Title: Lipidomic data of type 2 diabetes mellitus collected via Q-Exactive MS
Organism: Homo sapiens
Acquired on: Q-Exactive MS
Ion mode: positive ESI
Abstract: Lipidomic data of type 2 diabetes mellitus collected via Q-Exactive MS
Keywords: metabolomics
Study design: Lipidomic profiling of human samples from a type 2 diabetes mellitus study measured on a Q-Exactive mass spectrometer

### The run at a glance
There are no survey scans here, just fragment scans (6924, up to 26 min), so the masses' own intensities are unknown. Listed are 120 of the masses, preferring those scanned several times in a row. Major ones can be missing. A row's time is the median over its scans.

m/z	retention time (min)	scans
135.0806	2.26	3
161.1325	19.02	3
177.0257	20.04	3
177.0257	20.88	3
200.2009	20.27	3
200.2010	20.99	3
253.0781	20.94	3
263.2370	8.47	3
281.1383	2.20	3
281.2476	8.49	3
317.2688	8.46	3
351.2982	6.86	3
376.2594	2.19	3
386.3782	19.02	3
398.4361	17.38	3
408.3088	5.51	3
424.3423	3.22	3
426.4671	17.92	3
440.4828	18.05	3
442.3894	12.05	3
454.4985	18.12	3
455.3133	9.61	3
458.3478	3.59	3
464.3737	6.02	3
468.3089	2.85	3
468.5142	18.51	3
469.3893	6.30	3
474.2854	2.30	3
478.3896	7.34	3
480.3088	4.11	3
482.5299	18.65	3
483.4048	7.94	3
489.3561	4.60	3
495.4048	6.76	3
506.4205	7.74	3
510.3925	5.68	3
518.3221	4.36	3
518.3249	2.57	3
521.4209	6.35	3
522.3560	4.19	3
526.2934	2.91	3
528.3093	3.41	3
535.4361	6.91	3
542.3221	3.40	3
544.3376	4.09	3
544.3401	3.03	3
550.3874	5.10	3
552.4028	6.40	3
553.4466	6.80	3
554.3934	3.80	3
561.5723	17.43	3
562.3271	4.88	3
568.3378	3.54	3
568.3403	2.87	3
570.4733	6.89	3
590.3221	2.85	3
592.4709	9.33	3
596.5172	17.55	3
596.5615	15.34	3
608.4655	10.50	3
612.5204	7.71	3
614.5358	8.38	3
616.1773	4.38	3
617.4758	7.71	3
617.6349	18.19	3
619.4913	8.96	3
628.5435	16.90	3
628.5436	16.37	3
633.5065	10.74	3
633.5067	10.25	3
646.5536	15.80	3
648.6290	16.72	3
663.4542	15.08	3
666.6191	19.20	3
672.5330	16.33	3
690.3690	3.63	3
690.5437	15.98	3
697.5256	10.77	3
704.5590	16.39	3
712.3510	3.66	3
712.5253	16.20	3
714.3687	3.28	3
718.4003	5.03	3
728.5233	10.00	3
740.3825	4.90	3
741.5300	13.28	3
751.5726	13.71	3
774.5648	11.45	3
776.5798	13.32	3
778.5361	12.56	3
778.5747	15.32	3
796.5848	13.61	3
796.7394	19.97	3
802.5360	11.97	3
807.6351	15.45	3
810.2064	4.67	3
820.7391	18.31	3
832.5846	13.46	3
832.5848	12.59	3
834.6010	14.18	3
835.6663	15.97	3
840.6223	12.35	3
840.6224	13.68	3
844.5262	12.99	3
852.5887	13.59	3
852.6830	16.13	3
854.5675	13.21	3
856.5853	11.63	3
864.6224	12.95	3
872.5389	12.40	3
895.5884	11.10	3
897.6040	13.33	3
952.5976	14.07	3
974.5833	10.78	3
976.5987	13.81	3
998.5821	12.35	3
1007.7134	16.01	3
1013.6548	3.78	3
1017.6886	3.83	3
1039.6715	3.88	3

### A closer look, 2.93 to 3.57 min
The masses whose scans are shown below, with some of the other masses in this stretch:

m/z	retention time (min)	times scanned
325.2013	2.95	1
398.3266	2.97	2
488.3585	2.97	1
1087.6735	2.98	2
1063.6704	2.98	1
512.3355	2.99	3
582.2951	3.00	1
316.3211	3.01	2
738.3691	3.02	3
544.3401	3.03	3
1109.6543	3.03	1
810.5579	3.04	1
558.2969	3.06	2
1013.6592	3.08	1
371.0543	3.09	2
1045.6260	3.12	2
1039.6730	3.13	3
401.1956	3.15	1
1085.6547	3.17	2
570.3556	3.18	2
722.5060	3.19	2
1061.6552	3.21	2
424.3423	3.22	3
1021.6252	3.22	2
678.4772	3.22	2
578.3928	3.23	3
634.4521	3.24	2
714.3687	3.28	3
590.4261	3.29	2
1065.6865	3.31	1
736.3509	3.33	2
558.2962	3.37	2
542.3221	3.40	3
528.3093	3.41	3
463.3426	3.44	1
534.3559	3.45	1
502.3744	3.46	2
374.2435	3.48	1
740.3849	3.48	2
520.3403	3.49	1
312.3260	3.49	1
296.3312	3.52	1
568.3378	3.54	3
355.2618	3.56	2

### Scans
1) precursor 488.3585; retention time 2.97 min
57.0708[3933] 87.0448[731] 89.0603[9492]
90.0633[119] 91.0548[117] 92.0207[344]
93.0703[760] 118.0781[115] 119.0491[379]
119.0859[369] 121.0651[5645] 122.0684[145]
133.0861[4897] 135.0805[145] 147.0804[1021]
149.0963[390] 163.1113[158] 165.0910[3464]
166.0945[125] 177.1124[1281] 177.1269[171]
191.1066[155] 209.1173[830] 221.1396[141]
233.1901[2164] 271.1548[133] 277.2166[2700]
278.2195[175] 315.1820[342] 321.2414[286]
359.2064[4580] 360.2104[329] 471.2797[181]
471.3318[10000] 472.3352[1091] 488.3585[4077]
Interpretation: Fragment formulas: 233.1901 C16H25O+, 209.1173 C12H17O3+, 165.0910 C10H13O2+, 147.0804 C10H11O+, 121.0651 C8H9O+, 57.0708 C4H9+. The ion is C26H50NO7+. Class: Benzene and substituted derivatives.

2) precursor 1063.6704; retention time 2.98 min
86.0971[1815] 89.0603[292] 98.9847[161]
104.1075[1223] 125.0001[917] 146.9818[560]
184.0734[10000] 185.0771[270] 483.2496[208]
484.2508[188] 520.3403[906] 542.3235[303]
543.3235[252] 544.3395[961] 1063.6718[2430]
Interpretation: Fragments with one fitting formula: 104.1075 C5H14NO+, 86.0971 C5H12N+.

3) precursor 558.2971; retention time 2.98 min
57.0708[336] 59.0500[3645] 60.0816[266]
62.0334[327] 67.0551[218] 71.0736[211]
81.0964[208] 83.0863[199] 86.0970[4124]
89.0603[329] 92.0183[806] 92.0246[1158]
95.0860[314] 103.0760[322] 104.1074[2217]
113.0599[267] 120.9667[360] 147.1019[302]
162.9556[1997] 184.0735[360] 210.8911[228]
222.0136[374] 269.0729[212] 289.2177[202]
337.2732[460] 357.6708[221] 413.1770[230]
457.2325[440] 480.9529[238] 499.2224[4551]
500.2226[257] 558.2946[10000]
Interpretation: Tentative composition C26H50KNO7P+. A better scan would help confirm this.

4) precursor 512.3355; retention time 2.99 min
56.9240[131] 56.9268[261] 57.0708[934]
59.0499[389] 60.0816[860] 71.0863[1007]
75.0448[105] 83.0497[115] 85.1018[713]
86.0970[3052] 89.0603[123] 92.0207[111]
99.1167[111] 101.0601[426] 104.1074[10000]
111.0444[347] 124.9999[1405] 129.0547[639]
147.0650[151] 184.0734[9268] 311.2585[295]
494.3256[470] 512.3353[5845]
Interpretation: Fragment formulas: 184.0734 C5H15NO4P+, 124.9999 C2H6O4P+, 104.1074 C5H14NO+, 86.0970 C5H12N+. Tentatively the lipid LPC 16:0;O (C24H50NO8P, [M+H]+).

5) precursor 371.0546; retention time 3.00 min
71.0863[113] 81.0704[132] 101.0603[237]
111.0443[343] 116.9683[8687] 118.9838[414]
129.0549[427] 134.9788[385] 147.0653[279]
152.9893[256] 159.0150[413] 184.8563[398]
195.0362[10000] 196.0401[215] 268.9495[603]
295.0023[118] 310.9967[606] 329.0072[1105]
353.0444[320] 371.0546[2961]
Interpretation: Reads as metal adduct ion.

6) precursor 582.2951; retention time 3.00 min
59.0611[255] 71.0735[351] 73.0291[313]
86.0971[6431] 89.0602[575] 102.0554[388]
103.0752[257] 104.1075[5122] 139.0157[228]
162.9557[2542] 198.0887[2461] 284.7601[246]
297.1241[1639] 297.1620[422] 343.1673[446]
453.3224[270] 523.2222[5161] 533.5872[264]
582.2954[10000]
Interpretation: Tentative composition C28H50KNO7P+. A better scan would help confirm this.

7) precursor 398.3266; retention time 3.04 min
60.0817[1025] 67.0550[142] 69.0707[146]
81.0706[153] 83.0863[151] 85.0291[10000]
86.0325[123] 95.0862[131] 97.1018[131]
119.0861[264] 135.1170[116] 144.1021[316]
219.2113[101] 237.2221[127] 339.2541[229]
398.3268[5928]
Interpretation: Assigned ions: 85.0291 C4H5O2+, 60.0817 C3H10N+. The ion is C23H44NO4+. Class: Fatty Acyls.

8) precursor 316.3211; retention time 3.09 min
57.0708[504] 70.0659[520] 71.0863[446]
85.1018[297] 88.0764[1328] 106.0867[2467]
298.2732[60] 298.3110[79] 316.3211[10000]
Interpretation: Fragment formulas: 85.1018 C6H13+, 71.0863 C5H11+, 57.0708 C4H9+. The ion is C19H42NO2+.

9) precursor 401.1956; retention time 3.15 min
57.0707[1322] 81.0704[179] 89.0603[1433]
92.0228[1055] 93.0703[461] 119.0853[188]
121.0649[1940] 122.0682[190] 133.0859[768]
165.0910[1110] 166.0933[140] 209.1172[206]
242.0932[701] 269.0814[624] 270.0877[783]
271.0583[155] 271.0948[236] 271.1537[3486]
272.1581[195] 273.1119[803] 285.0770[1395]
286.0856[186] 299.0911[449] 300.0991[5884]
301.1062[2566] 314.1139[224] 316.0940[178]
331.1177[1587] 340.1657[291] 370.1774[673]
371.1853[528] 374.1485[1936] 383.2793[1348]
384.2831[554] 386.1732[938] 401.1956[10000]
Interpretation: Assigned ions: 285.0770 C16H13O5+, 121.0649 C8H9O+, 57.0707 C4H9+. The ion is C23H29O6+.

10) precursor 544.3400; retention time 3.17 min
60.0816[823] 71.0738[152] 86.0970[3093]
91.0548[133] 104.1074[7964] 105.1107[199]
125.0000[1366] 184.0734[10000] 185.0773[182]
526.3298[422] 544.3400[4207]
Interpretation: LPC 20:4, C28H50NO7P, [M+H]+; lysophosphatidylcholine by its class-specific fragments.

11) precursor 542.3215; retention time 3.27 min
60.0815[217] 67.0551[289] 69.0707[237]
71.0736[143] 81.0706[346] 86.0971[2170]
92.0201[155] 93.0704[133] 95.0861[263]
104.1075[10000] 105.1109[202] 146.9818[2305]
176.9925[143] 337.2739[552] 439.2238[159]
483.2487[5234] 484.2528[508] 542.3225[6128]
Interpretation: Assigned ions: 483.2487 C23H41NaO7P+, 146.9818 C2H5NaO4P+, 104.1075 C5H14NO+, 86.0971 C5H12N+. The ion is C26H50NNaO7P+. Class: Glycerophospholipids.

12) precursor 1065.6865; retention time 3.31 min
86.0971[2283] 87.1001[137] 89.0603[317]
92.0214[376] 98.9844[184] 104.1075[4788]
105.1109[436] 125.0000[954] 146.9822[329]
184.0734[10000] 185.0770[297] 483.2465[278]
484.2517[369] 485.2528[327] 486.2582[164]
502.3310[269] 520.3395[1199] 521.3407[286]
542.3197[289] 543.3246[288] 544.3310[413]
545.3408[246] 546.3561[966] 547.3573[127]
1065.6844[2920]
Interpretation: Fragments with one fitting formula: 104.1075 C5H14NO+, 86.0971 C5H12N+.

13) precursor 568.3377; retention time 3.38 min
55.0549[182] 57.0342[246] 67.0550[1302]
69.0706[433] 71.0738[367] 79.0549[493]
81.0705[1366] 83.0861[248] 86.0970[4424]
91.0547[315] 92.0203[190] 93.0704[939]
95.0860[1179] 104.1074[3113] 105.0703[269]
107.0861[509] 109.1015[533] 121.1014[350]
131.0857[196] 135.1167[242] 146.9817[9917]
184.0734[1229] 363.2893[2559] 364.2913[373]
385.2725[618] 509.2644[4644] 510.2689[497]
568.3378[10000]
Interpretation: Fragment formulas: 509.2644 C25H43NaO7P+, 146.9817 C2H5NaO4P+. [M+Na]+ of LPC 20:3, C28H52NO7P.

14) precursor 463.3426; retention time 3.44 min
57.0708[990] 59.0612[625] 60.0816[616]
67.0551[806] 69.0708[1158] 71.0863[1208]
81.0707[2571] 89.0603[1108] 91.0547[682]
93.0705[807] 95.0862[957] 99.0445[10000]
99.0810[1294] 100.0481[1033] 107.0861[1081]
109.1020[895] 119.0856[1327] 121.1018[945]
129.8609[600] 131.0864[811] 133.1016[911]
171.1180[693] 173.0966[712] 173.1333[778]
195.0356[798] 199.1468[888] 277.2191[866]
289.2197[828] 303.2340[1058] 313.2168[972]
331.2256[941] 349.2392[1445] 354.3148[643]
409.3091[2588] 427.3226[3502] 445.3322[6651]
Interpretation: Fragment formulas: 445.3322 C28H45O4+, 99.0445 C5H7O2+. Level 4: C28H47O5+.

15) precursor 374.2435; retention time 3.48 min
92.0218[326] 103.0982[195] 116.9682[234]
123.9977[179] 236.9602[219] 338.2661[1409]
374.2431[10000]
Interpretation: Tentative composition C21H32N3O3+. A better scan would help confirm this.

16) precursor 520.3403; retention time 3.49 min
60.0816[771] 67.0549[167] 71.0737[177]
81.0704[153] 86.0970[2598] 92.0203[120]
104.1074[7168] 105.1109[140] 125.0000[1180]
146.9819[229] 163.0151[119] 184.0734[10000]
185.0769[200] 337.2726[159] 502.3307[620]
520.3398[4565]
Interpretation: Fragment formulas: 184.0734 C5H15NO4P+, 104.1074 C5H14NO+. Likely formula C26H50NO7P ([M+H]+, ion C26H51NO7P+). Class: Glycerophospholipids.

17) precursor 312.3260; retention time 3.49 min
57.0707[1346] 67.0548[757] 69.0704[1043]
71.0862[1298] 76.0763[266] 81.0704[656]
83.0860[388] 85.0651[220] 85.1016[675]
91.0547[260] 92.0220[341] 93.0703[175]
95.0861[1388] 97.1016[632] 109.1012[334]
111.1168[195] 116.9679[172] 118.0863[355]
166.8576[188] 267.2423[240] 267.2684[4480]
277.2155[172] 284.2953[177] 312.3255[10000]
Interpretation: Fragments: 267.2684 C18H35O+, 95.0861 C7H11+, 71.0862 C5H11+, 69.0704 C5H9+, 67.0548 C5H7+, 57.0707 C4H9+. The ion is C20H42NO+.

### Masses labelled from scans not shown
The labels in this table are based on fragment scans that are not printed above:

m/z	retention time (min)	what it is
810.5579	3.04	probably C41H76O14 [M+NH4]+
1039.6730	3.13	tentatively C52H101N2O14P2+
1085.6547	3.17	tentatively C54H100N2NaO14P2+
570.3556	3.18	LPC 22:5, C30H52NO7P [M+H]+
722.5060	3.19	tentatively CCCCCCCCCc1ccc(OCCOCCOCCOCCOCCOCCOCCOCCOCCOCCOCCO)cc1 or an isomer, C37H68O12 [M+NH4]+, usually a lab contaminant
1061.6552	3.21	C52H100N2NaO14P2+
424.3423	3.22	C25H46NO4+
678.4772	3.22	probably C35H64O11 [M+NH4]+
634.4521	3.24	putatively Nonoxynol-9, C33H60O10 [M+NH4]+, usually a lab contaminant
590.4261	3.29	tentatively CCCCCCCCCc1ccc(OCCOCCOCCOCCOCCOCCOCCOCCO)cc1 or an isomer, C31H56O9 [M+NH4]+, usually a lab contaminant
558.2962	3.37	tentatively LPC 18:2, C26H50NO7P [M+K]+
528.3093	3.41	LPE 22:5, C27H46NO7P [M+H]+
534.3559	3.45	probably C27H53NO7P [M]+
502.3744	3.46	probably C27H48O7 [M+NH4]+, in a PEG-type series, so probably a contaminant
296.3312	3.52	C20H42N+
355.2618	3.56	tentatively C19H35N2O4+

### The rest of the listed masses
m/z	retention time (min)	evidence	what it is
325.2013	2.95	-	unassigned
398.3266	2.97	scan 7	C23H44NO4+
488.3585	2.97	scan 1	C26H50NO7+, in a PEG-type series, so probably a contaminant
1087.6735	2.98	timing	probably [2M+H]+ of the molecule that gives 544.3401 (LPC 20:4)
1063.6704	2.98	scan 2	unassigned
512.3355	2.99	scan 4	tentatively LPC 16:0;O, C24H50NO8P [M+H]+
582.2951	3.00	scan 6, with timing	probably [M+K]+ of the molecule that gives 544.3401 (LPC 20:4)
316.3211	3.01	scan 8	C19H42NO2+
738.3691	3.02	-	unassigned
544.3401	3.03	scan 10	LPC 20:4, C28H50NO7P [M+H]+
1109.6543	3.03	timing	probably [2M+Na]+ of the molecule that gives 544.3401 (LPC 20:4)
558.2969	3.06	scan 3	tentatively C26H50KNO7P+
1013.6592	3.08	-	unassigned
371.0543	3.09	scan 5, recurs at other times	probably a metal adduct ion (perhaps background, or a peak's tail)
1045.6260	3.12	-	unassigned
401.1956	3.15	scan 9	probably C23H29O6+
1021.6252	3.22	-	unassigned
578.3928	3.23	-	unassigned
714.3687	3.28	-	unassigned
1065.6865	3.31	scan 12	unassigned
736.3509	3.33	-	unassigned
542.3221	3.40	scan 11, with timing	probably [M+Na]+ of the molecule that gives 558.2962 (tentatively LPC 18:2)
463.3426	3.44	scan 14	C28H47O5+
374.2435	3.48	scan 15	tentatively C21H32N3O3+
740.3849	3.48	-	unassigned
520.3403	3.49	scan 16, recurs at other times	probably C26H50NO7P [M+H]+ (perhaps background, or a peak's tail)
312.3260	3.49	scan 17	C20H42NO+
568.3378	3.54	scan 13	LPC 20:3, C28H52NO7P [M+Na]+

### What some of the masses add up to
- At 3.03 min, 4 masses probably come from one molecule, LPC 20:4 (C28H50NO7P): 544.3401 [M+H]+, 582.2951 [M+K]+, 1087.6735 [2M+H]+ and 1109.6543 [2M+Na]+.
- At 3.37 min, 2 masses probably come from one molecule, tentatively LPC 18:2 (C26H50NO7P): 558.2962 [M+K]+ and 542.3221 [M+Na]+.